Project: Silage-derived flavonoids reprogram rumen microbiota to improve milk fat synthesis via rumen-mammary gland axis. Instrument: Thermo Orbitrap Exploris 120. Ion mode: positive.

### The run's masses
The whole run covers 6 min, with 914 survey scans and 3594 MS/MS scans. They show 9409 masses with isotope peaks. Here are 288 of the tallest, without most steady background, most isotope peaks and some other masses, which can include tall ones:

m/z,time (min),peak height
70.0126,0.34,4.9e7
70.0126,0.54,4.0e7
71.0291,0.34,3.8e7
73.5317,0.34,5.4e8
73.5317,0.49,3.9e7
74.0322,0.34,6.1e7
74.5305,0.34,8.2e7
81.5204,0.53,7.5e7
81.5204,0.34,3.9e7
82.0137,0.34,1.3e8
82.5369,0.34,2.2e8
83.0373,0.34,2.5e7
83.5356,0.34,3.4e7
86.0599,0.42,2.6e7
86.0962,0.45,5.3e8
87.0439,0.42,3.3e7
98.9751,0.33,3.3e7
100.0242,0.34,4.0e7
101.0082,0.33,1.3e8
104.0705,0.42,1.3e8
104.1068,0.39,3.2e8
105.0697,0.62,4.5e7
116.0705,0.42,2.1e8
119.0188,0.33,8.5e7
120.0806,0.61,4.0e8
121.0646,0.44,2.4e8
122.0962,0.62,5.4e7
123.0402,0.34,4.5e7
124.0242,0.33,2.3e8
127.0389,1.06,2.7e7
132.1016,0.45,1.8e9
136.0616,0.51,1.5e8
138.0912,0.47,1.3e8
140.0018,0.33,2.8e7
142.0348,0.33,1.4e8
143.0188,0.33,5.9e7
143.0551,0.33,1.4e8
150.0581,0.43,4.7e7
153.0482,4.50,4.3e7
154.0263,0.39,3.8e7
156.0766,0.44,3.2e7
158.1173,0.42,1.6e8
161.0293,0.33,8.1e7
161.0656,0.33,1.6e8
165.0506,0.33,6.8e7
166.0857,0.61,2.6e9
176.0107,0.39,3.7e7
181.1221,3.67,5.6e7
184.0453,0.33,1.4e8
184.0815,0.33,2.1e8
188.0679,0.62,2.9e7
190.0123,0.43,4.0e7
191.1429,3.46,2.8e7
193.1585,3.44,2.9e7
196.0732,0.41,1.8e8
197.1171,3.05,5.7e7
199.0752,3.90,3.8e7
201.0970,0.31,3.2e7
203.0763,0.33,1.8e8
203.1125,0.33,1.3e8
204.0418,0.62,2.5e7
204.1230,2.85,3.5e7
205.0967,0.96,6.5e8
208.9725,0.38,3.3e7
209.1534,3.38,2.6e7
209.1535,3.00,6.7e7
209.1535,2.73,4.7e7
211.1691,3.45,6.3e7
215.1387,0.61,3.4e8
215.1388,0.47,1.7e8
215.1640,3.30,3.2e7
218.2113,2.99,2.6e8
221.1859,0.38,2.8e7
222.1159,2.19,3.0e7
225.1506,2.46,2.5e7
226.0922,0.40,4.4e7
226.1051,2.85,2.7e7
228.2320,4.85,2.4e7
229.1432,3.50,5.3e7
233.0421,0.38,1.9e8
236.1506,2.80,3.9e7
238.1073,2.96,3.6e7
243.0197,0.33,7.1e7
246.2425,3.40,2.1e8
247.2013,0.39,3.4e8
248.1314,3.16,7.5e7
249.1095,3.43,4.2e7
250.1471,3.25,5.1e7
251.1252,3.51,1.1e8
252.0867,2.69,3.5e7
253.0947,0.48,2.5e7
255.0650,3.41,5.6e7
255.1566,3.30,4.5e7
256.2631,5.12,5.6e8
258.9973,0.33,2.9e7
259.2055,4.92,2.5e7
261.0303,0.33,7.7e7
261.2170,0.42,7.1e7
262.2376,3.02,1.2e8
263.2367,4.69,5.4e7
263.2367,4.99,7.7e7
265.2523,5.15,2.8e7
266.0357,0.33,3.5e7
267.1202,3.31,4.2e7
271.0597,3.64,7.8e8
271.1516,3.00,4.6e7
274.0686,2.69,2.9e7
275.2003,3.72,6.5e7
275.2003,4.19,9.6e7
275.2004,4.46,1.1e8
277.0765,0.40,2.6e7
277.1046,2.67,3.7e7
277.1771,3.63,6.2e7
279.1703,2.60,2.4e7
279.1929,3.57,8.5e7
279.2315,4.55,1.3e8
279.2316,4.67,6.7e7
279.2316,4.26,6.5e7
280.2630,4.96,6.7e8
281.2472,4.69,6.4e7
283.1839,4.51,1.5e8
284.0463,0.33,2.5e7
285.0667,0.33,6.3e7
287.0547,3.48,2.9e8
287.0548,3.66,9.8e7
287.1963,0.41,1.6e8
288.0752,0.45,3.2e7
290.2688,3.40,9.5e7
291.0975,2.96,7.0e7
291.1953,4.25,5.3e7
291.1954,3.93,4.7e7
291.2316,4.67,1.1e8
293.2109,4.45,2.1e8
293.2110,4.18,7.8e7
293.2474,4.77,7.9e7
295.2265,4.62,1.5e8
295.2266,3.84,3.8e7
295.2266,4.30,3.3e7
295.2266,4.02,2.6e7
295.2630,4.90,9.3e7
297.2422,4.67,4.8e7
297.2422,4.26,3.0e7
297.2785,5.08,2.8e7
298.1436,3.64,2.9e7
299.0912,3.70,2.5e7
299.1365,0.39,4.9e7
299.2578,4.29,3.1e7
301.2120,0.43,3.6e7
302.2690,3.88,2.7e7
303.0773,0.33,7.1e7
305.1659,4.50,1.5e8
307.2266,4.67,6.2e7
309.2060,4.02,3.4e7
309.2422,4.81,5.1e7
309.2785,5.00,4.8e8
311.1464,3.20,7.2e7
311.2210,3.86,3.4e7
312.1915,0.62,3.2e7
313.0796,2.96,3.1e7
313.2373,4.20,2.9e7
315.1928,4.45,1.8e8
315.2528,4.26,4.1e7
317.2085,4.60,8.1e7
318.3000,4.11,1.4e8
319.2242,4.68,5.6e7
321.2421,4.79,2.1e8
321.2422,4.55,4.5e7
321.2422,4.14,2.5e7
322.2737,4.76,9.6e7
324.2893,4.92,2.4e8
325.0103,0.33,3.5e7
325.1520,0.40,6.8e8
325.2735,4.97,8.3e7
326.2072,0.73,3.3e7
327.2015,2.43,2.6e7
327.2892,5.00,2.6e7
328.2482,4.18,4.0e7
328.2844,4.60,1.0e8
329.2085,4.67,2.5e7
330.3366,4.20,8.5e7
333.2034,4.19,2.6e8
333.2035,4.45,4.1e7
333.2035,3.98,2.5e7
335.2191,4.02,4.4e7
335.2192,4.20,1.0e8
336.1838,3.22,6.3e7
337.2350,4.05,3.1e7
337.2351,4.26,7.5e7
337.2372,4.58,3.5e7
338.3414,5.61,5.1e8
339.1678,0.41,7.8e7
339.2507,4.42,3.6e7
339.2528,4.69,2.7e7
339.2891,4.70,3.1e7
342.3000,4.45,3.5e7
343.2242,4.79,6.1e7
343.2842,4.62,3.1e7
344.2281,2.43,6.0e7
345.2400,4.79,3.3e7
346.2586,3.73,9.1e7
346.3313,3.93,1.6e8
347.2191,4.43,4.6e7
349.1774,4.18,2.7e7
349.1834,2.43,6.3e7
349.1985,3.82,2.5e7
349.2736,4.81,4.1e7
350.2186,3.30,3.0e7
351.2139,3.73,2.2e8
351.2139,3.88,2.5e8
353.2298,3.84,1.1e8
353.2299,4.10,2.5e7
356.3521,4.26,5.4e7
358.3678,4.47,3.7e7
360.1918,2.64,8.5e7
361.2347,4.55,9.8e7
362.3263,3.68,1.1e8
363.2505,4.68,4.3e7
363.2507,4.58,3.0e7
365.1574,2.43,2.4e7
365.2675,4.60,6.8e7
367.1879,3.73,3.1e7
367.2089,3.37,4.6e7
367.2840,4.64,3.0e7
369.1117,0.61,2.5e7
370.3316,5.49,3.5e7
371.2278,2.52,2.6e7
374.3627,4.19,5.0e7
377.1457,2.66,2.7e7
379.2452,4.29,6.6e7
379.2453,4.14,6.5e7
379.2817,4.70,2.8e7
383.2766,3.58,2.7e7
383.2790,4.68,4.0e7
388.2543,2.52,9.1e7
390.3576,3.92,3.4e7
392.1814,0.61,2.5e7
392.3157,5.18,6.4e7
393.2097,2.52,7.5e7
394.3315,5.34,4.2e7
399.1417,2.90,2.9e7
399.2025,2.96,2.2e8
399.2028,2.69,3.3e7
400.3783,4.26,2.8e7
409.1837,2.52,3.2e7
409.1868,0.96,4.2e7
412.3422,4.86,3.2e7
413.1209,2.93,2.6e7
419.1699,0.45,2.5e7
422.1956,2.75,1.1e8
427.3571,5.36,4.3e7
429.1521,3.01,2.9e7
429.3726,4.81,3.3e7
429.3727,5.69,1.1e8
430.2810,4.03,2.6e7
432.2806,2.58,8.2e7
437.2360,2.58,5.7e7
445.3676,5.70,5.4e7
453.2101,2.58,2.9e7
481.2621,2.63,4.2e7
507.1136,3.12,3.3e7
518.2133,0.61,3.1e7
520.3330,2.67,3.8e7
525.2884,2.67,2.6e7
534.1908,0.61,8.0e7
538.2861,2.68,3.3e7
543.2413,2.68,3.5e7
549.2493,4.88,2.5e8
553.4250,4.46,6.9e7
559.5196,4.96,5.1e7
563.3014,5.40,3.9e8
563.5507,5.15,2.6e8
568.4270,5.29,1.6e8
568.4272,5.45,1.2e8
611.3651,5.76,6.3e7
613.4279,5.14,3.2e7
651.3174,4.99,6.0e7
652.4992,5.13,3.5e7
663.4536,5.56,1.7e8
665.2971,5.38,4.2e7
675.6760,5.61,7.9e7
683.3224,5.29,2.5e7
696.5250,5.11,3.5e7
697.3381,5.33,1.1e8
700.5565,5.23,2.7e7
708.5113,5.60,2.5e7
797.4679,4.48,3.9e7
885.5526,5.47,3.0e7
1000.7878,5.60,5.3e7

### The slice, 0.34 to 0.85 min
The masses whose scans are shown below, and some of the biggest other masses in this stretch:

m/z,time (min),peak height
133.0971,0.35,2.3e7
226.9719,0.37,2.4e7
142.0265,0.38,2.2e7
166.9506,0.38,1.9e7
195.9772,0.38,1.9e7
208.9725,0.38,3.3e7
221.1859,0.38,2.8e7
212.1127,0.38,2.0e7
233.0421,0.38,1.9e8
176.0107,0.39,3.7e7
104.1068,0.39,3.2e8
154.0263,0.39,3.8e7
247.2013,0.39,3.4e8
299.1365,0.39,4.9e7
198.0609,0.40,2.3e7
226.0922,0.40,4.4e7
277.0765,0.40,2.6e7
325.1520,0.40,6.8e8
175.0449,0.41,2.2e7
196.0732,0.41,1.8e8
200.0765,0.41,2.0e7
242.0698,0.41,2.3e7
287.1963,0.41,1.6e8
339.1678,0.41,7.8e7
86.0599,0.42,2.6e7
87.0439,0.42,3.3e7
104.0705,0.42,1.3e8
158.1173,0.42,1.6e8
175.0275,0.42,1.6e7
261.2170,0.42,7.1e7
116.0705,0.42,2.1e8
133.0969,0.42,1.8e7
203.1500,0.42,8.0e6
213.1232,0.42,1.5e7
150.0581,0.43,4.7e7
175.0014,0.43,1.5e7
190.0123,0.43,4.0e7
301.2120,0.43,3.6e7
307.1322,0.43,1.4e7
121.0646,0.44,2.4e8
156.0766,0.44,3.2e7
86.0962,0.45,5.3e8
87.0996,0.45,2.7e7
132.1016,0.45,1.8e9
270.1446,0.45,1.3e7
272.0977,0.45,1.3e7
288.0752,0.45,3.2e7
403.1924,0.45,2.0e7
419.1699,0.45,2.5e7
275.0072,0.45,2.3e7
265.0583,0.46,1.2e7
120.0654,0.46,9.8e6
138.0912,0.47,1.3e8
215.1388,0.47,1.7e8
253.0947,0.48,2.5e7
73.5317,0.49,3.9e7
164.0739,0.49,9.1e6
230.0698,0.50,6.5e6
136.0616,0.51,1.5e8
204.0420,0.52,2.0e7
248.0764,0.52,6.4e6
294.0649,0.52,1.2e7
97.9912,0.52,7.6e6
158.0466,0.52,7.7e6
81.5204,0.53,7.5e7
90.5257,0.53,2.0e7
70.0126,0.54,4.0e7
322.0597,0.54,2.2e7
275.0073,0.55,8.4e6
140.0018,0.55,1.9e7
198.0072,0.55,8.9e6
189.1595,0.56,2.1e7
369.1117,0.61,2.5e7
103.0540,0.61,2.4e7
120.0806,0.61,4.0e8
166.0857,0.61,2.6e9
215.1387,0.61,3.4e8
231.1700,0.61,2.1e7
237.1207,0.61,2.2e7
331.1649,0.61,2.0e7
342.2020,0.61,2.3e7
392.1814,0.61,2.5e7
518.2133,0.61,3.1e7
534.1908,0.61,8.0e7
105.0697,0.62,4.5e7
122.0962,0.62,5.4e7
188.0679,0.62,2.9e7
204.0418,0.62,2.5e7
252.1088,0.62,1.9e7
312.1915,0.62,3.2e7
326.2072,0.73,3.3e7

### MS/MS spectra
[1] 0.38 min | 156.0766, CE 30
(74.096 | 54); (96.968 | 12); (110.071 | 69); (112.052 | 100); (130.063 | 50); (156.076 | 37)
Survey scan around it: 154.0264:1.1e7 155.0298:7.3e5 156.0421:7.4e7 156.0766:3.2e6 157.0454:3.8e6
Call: The ion is C6H10N3O2+. The spectrum may be mixed.

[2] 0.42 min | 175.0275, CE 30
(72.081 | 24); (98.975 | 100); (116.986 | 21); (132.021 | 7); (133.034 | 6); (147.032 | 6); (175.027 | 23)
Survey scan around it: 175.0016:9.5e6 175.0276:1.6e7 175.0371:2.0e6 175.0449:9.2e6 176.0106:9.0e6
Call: Reads as metal adduct ion. The spectrum may be mixed.

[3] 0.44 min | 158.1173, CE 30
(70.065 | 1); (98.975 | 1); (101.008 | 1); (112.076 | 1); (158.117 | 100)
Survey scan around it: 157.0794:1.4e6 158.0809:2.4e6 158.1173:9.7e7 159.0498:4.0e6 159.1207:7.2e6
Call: Ion formula probably C8H16NO2+.

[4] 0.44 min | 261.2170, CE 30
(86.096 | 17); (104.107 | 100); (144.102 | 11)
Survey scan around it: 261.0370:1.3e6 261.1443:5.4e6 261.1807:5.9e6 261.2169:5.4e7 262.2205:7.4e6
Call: Formula candidates: C13H29N2O3+ 0.89. If right, neutral C13H28N2O3, [M+H]+. Assuming C13H29N2O3+: peaks explained: 144.102 C7H14NO2+, 104.107 C5H14NO+, 86.096 C5H12N+.

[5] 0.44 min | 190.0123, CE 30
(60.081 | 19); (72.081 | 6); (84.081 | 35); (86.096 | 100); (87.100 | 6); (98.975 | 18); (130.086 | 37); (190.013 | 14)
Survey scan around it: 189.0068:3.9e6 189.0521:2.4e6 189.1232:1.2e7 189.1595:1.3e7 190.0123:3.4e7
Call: The ion is C5H5KN5O+. This ion alone may not settle the call. Much of the strong signal is not assigned to this ion.

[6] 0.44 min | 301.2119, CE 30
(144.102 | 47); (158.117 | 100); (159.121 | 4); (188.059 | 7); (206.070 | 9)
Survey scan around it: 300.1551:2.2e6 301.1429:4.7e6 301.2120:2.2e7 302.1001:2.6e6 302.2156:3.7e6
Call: Ion formula probably C15H29N2O4+.
Annotated peaks: 144.102 C7H14NO2+; 158.117 C8H16NO2+

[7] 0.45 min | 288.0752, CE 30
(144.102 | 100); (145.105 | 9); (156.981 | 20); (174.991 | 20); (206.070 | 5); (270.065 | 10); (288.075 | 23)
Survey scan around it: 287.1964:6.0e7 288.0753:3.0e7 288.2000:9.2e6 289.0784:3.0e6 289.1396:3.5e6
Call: Formula candidates: C8H20NO6P2+ 0.76. If right, neutral C8H19NO6P2, [M+H]+. Assuming C8H20NO6P2+: assigned product ions: 270.065 C8H18NO5P2+, 206.070 C4H18NO4P2+, 174.991 C2H9O5P2+, 156.981 C2H7O4P2+, 144.102 C7H14NO2+.

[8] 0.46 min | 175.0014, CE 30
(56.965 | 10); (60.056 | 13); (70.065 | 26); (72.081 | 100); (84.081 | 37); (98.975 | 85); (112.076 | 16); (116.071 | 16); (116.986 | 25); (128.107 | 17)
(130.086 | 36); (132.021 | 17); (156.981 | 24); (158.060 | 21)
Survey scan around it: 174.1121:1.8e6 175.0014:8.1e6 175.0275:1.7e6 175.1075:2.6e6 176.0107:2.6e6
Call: Unassigned. The spectrum may be mixed.

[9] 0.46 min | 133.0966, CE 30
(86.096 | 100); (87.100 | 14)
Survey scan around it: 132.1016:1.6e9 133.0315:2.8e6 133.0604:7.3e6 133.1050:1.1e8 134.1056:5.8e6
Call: Likely formula C5H12N2O2 ([M+H]+, ion C5H13N2O2+). The spectrum may be mixed.

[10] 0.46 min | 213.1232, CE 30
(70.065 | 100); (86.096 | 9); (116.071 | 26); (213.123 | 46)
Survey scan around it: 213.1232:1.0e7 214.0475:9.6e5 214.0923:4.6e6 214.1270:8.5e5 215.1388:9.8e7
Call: Tentatively Pro-Pro, O=C(O)C1CCCN1C(=O)C1CCCN1 or a related isomer (C10H16N2O3, [M+H]+). Class: Carboxylic acids and derivatives.
Annotated peaks: 70.065 C4H8N+; 86.096 C5H12N+; 116.071 C5H10NO2+ loss of C5H7NO; 213.123 C10H17N2O3+ precursor

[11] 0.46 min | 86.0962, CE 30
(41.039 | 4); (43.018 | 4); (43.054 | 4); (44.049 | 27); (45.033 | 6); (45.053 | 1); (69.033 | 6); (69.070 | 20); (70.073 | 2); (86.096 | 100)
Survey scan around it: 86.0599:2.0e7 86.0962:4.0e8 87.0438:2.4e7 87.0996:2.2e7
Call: Likely formula C5H11N ([M+H]+, ion C5H12N+).
Annotated peaks: 41.039 C3H5+ loss of C2H7N; 43.054 C3H7+ loss of C2H5N; 44.049 C2H6N+ loss of C3H6; 69.070 C5H9+ loss of NH3; 86.096 C5H12N+ precursor
Possible structures for C5H11N [M+H]+ (probability): 3-methylbutan-1-imine, CC(C)CC=N: 7%; Piperidine, C1CCNCC1: 7%; 2-Methylpyrrolidine, CC1CCCN1: 4%; not listed: 82%

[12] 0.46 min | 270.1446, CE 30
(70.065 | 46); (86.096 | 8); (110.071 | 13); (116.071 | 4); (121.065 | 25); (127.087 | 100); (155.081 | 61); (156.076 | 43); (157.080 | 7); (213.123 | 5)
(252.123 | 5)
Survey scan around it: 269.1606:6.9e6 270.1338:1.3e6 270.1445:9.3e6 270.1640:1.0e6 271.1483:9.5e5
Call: Tentatively Gly-Pro-Pro, NCC(=O)N1CCCC1C(=O)N1CCCC1C(=O)O or a related isomer (C12H19N3O4, [M+H]+).
Annotated peaks: 70.065 C4H8N+; 86.096 C5H12N+; 110.071 C5H8N3+; 116.071 C5H10NO2+; 121.065 C8H9O+; 127.087 C6H11N2O+; 155.081 C7H11N2O2+; 156.076 C6H10N3O2+; 213.123 C10H17N2O3+ loss of C2H3NO

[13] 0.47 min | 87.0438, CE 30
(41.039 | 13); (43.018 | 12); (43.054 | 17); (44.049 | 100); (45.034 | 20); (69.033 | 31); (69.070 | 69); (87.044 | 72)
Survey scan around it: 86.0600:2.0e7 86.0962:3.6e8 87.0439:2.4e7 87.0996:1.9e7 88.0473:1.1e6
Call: Likely formula C4H6O2 ([M+H]+, ion C4H7O2+). The spectrum may be mixed.

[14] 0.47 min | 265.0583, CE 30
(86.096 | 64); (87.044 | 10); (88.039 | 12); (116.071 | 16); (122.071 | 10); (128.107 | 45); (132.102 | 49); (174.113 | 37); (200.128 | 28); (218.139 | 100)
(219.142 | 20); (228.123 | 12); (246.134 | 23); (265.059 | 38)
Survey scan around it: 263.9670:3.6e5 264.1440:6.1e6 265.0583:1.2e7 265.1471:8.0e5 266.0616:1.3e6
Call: The ion is C10H14KN2O4+. This ion alone may not settle the call.

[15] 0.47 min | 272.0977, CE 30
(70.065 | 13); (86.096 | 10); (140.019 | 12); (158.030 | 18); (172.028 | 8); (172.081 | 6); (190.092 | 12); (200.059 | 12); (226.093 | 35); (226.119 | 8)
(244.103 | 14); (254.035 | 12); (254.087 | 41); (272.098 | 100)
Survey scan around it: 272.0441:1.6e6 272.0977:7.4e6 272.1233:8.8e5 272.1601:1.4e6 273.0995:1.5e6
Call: Losses from the precursor: H2O to 254.087, CO to 244.103, CH2O2 to 226.093. Fragments with one fitting formula: 70.065 C4H8N+. Possible markers: 70.065 (proline immonium).

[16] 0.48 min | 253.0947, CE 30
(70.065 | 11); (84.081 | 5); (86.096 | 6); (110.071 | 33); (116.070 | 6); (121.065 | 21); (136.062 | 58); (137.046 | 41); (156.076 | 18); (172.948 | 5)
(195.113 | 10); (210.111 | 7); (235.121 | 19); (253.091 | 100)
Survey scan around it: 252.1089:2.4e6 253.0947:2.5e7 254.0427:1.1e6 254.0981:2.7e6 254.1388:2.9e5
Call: Fragments with one fitting formula: 156.076 C6H10N3O2+, 137.046 C5H5N4O+, 136.062 C5H6N5+, 121.065 C8H9O+, 110.071 C5H8N3+, 86.096 C5H12N+, 84.081 C5H10N+, 70.065 C4H8N+. Possible markers: 136.062 (protonated adenine), 110.071 (histidine immonium), 70.065 (proline immonium).

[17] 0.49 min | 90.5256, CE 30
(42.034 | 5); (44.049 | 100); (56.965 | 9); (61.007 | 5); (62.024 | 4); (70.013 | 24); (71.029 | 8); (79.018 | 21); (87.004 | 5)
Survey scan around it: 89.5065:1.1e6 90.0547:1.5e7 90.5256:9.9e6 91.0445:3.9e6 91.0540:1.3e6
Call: Not annotated. The spectrum may be mixed.

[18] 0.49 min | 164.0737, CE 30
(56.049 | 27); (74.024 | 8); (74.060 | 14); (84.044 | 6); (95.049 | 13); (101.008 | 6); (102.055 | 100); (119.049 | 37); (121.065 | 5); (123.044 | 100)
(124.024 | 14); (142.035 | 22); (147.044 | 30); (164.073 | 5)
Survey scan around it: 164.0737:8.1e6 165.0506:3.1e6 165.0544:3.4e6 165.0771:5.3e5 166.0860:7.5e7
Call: The ion is C6H14NO2S+.

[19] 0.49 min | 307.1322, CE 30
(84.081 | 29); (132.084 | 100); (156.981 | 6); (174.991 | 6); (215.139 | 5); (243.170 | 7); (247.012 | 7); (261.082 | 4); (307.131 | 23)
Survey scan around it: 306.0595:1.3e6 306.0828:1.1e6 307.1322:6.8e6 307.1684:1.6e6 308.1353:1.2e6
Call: Formula candidates: C12H23N2O5S+ 0.54. If right, neutral C12H22N2O5S, [M+H]+. Assuming C12H23N2O5S+: fragment formulas: 243.170 C12H23N2O3+, 215.139 C10H19N2O3+, 132.084 C6H14NS+, 84.081 C5H10N+.

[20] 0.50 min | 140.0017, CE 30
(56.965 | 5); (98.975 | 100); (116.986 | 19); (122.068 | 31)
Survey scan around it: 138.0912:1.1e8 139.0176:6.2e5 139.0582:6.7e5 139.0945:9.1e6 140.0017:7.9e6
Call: Reads as inorganic or metal-containing ion. A better scan would help confirm this.

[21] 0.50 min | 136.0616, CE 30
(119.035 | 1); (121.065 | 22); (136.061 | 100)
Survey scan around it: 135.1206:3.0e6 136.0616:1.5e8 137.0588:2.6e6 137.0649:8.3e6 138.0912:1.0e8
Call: Ion formula probably C5H6N5+.

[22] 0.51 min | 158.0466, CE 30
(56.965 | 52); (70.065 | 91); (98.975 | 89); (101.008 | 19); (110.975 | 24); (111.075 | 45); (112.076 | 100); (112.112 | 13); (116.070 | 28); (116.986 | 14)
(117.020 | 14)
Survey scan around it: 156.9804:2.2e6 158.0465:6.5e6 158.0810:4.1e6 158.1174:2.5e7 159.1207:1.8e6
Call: Fragments with one fitting formula: 70.065 C4H8N+. Possible markers: 70.065 (proline immonium). The spectrum may be mixed.

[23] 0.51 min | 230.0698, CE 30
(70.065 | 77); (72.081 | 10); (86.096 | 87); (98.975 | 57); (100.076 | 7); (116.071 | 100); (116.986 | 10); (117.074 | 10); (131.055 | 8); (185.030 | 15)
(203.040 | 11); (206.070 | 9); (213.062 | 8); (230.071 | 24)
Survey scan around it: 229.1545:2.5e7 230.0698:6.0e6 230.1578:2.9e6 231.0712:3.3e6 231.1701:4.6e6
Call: Fragments with one fitting formula: 116.071 C5H10NO2+, 100.076 C5H10NO+, 86.096 C5H12N+, 72.081 C4H10N+, 70.065 C4H8N+. Possible markers: 86.096 (leucine or isoleucine immonium), 70.065 (proline immonium).

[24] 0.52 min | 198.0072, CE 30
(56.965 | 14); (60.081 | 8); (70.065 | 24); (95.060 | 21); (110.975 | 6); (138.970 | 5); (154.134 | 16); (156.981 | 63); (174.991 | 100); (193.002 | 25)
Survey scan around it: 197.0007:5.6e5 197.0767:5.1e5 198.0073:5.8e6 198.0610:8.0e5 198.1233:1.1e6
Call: Reads as metal adduct ion.

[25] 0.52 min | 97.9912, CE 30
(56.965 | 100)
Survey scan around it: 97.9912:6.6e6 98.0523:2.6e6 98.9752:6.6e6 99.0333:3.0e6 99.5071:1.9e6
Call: Reads as inorganic or metal-containing ion. The spectrum may be mixed.

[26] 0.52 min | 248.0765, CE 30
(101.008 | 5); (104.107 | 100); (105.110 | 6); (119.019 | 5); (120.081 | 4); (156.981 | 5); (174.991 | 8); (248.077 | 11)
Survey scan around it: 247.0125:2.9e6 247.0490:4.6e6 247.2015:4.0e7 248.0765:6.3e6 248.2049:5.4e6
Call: Formula candidates: C9H14NO7+ 0.90; C10H18NO2S2+ 0.09. If right, neutral C9H13NO7, [M+H]+. The spectrum may be mixed.

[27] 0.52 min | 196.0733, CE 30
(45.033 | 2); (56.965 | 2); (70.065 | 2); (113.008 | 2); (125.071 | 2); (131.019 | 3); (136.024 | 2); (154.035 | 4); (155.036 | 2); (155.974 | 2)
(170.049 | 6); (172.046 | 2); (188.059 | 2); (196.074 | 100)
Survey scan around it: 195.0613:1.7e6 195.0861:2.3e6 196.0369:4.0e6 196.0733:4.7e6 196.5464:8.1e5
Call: The ion is C8H15KNO2+. This ion alone may not settle the call. The spectrum may be mixed.

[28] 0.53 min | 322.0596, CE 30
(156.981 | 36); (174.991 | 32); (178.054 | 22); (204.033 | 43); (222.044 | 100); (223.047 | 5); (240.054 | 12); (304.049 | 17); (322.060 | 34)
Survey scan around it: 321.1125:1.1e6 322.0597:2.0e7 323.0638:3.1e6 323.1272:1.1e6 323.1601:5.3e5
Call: Probably not a sample metabolite as such: calcium adduct ion, CaC13H16NO6+.

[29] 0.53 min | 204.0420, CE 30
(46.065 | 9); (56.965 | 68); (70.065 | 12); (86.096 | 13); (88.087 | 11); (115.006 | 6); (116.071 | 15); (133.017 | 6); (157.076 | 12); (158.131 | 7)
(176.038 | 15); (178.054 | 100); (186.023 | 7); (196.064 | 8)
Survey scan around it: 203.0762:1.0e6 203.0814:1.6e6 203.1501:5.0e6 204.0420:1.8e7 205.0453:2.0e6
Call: The ion is C9H11KNO2+. This ion alone may not settle the call. Much of the strong signal is not assigned to this ion.

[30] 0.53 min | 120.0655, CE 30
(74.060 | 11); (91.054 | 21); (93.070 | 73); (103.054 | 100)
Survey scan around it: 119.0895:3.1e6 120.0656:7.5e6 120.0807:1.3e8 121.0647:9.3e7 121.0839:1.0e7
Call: The ion is C4H10NO3+. The spectrum may be mixed.

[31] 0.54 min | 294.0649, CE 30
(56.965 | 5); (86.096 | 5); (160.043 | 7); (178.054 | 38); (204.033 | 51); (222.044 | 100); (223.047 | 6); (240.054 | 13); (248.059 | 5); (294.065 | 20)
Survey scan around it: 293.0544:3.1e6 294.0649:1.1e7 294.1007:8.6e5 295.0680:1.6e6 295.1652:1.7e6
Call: Formula candidates: C10H16NO7S+ 0.08.

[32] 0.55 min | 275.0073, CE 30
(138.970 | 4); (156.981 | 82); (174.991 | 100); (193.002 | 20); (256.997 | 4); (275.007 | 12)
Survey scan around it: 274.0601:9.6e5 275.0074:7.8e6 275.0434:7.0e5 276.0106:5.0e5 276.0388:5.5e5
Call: Reads as metal adduct ion.

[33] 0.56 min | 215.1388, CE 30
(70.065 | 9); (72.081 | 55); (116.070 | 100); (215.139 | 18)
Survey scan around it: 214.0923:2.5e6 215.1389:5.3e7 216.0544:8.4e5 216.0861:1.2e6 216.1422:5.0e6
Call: [M+H]+ of Valylproline (C10H18N2O3); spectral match. C1CCC(C(=O)O)N1C(=O)C(N)C(C)C. (Organic acids and derivatives / Carboxylic acids and derivatives).
Annotated peaks: 70.065 C4H8N+ pyrrolinium (proline/pyrrolidine immonium); 72.081 C4H10N+ valine immonium; 116.070 C5H10NO2+ loss of C5H9NO; 215.139 C10H19N2O3+ precursor

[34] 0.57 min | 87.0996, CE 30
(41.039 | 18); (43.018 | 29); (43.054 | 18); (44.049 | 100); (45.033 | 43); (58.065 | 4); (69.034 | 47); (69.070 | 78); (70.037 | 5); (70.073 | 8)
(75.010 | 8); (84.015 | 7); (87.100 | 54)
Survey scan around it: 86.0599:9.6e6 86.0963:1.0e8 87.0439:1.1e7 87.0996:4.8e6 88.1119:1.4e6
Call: Ion formula probably C5H12N+. What was isolated is the M+1 isotope of that ion. The spectrum may be mixed.

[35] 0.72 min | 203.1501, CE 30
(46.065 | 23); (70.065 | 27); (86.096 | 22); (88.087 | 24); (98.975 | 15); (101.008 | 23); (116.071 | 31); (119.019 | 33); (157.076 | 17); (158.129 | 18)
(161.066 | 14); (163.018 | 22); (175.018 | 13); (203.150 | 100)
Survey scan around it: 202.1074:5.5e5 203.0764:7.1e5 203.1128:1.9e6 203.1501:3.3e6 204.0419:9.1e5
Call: Ion formula probably C8H19N4O2+. The spectrum may be mixed.

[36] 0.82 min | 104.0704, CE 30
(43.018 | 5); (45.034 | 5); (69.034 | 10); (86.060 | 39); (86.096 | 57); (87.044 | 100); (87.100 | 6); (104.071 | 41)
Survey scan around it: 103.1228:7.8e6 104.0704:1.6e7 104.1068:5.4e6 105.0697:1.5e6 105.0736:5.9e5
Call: [M+H]+ of C4H9NO2, probably gamma-Aminobutyric acid, NCCCC(=O)O. Class: Carboxylic acids and derivatives.
Annotated peaks: 43.018 C2H3O+ loss of C2H7NO; 45.034 C2H5O+ loss of C2H5NO; 69.034 C4H5O+ loss of H2O + NH3; 86.060 C4H8NO+ loss of H2O; 87.044 C4H7O2+ loss of NH3; 104.071 C4H10NO2+ precursor
Possible structures for C4H9NO2 [M+H]+ (probability): gamma-Aminobutyric acid, NCCCC(=O)O: 83%; not listed: 17%

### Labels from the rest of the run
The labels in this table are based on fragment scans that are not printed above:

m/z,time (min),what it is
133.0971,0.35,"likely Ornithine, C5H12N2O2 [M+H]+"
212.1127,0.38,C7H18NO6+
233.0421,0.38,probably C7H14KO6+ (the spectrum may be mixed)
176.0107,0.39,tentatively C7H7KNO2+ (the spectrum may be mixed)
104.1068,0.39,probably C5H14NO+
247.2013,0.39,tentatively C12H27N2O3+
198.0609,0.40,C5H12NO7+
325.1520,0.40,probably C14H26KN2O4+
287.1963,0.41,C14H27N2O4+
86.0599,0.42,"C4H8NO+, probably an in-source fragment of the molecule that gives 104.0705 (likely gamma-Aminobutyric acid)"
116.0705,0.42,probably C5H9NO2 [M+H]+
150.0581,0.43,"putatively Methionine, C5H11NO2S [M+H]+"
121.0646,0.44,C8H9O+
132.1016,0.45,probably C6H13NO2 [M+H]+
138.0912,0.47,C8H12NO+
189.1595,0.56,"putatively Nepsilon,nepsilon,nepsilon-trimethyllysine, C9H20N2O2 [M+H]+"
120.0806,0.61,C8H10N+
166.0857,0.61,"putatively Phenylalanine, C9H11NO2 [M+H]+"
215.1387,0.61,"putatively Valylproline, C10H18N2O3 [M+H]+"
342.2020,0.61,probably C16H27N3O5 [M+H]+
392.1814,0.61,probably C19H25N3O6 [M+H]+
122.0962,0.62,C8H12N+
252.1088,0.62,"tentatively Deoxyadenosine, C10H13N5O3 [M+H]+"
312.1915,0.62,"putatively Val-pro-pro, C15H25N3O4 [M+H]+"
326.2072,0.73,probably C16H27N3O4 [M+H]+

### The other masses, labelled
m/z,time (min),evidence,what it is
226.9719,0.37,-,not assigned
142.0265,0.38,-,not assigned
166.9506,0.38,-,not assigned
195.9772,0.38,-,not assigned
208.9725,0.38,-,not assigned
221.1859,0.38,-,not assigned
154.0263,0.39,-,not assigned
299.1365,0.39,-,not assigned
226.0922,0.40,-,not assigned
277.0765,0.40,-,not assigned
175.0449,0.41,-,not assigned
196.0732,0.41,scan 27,probably C8H15KNO2+ (the spectrum may be mixed)
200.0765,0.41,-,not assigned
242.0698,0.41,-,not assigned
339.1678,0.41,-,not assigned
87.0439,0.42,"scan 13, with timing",probably [M+H-NH3]+ of the molecule that gives 104.0705 (likely gamma-Aminobutyric acid)
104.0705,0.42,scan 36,"likely gamma-Aminobutyric acid, C4H9NO2 [M+H]+"
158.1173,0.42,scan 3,tentatively C8H16NO2+
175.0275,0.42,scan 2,probably a metal adduct ion
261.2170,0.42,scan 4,not assigned
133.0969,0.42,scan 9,probably C5H12N2O2 [M+H]+ (the spectrum may be mixed)
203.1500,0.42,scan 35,tentatively C8H19N4O2+ (the spectrum may be mixed)
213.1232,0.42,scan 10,"tentatively Pro-Pro or an isomer, C10H16N2O3 [M+H]+"
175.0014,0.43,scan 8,not assigned
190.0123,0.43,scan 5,probably C5H5KN5O+ (the spectrum may be mixed)
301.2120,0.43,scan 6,tentatively C15H29N2O4+
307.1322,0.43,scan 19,not assigned
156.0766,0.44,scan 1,probably C6H10N3O2+ (the spectrum may be mixed)
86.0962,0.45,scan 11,probably C5H11N [M+H]+
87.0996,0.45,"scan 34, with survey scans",probably an isotope peak of 86.0962
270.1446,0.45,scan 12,"tentatively Gly-Pro-Pro or an isomer, C12H19N3O4 [M+H]+"
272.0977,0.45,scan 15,not assigned
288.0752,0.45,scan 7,not assigned
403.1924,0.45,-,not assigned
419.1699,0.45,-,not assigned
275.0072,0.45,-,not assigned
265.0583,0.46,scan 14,probably C10H14KN2O4+
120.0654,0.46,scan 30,probably C4H10NO3+ (the spectrum may be mixed)
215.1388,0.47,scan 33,"putatively Valylproline, C10H18N2O3 [M+H]+"
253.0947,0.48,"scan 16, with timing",probably [M+K]+ of the molecule that gives 215.1388 (putatively Valylproline)
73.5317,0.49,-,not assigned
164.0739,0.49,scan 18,probably C6H14NO2S+
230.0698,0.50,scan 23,not assigned
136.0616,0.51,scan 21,tentatively C5H6N5+
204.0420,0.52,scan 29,probably C9H11KNO2+ (the spectrum may be mixed)
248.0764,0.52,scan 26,not assigned
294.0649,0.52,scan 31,not assigned
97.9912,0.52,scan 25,probably an inorganic or metal-containing ion
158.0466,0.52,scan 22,not assigned
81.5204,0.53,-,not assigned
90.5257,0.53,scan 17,not assigned
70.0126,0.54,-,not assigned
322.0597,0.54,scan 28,probably a calcium adduct ion
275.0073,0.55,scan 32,probably a metal adduct ion
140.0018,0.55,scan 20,probably an inorganic or metal-containing ion
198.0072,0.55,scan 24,probably a metal adduct ion
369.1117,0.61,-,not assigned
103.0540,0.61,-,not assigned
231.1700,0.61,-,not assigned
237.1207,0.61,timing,probably [M+Na]+ of the molecule that gives 215.1387 (putatively Valylproline)
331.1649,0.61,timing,probably [2M+H]+ of the molecule that gives 166.0857 (putatively Phenylalanine)
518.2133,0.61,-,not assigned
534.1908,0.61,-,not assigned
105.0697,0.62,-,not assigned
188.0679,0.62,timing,probably [M+Na]+ of the molecule that gives 166.0857 (putatively Phenylalanine)
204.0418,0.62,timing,probably [M+K]+ of the molecule that gives 166.0857 (putatively Phenylalanine)

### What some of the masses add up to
- At 0.42 min, 3 masses probably come from one molecule, likely gamma-Aminobutyric acid (C4H9NO2): 104.0705 [M+H]+, 87.0439 [M+H-NH3]+ and 86.0599 fragment.
- At 0.47 min, 2 masses probably come from one molecule, putatively Valylproline (C10H18N2O3): 215.1388 [M+H]+ and 253.0947 [M+K]+.
- At 0.61 min, 4 masses probably come from one molecule, putatively Phenylalanine (C9H11NO2): 166.0857 [M+H]+, 188.0679 [M+Na]+, 204.0418 [M+K]+ and 331.1649 [2M+H]+.
- At 0.61 min, 2 masses probably come from one molecule, putatively Valylproline (C10H18N2O3): 215.1387 [M+H]+ and 237.1207 [M+Na]+.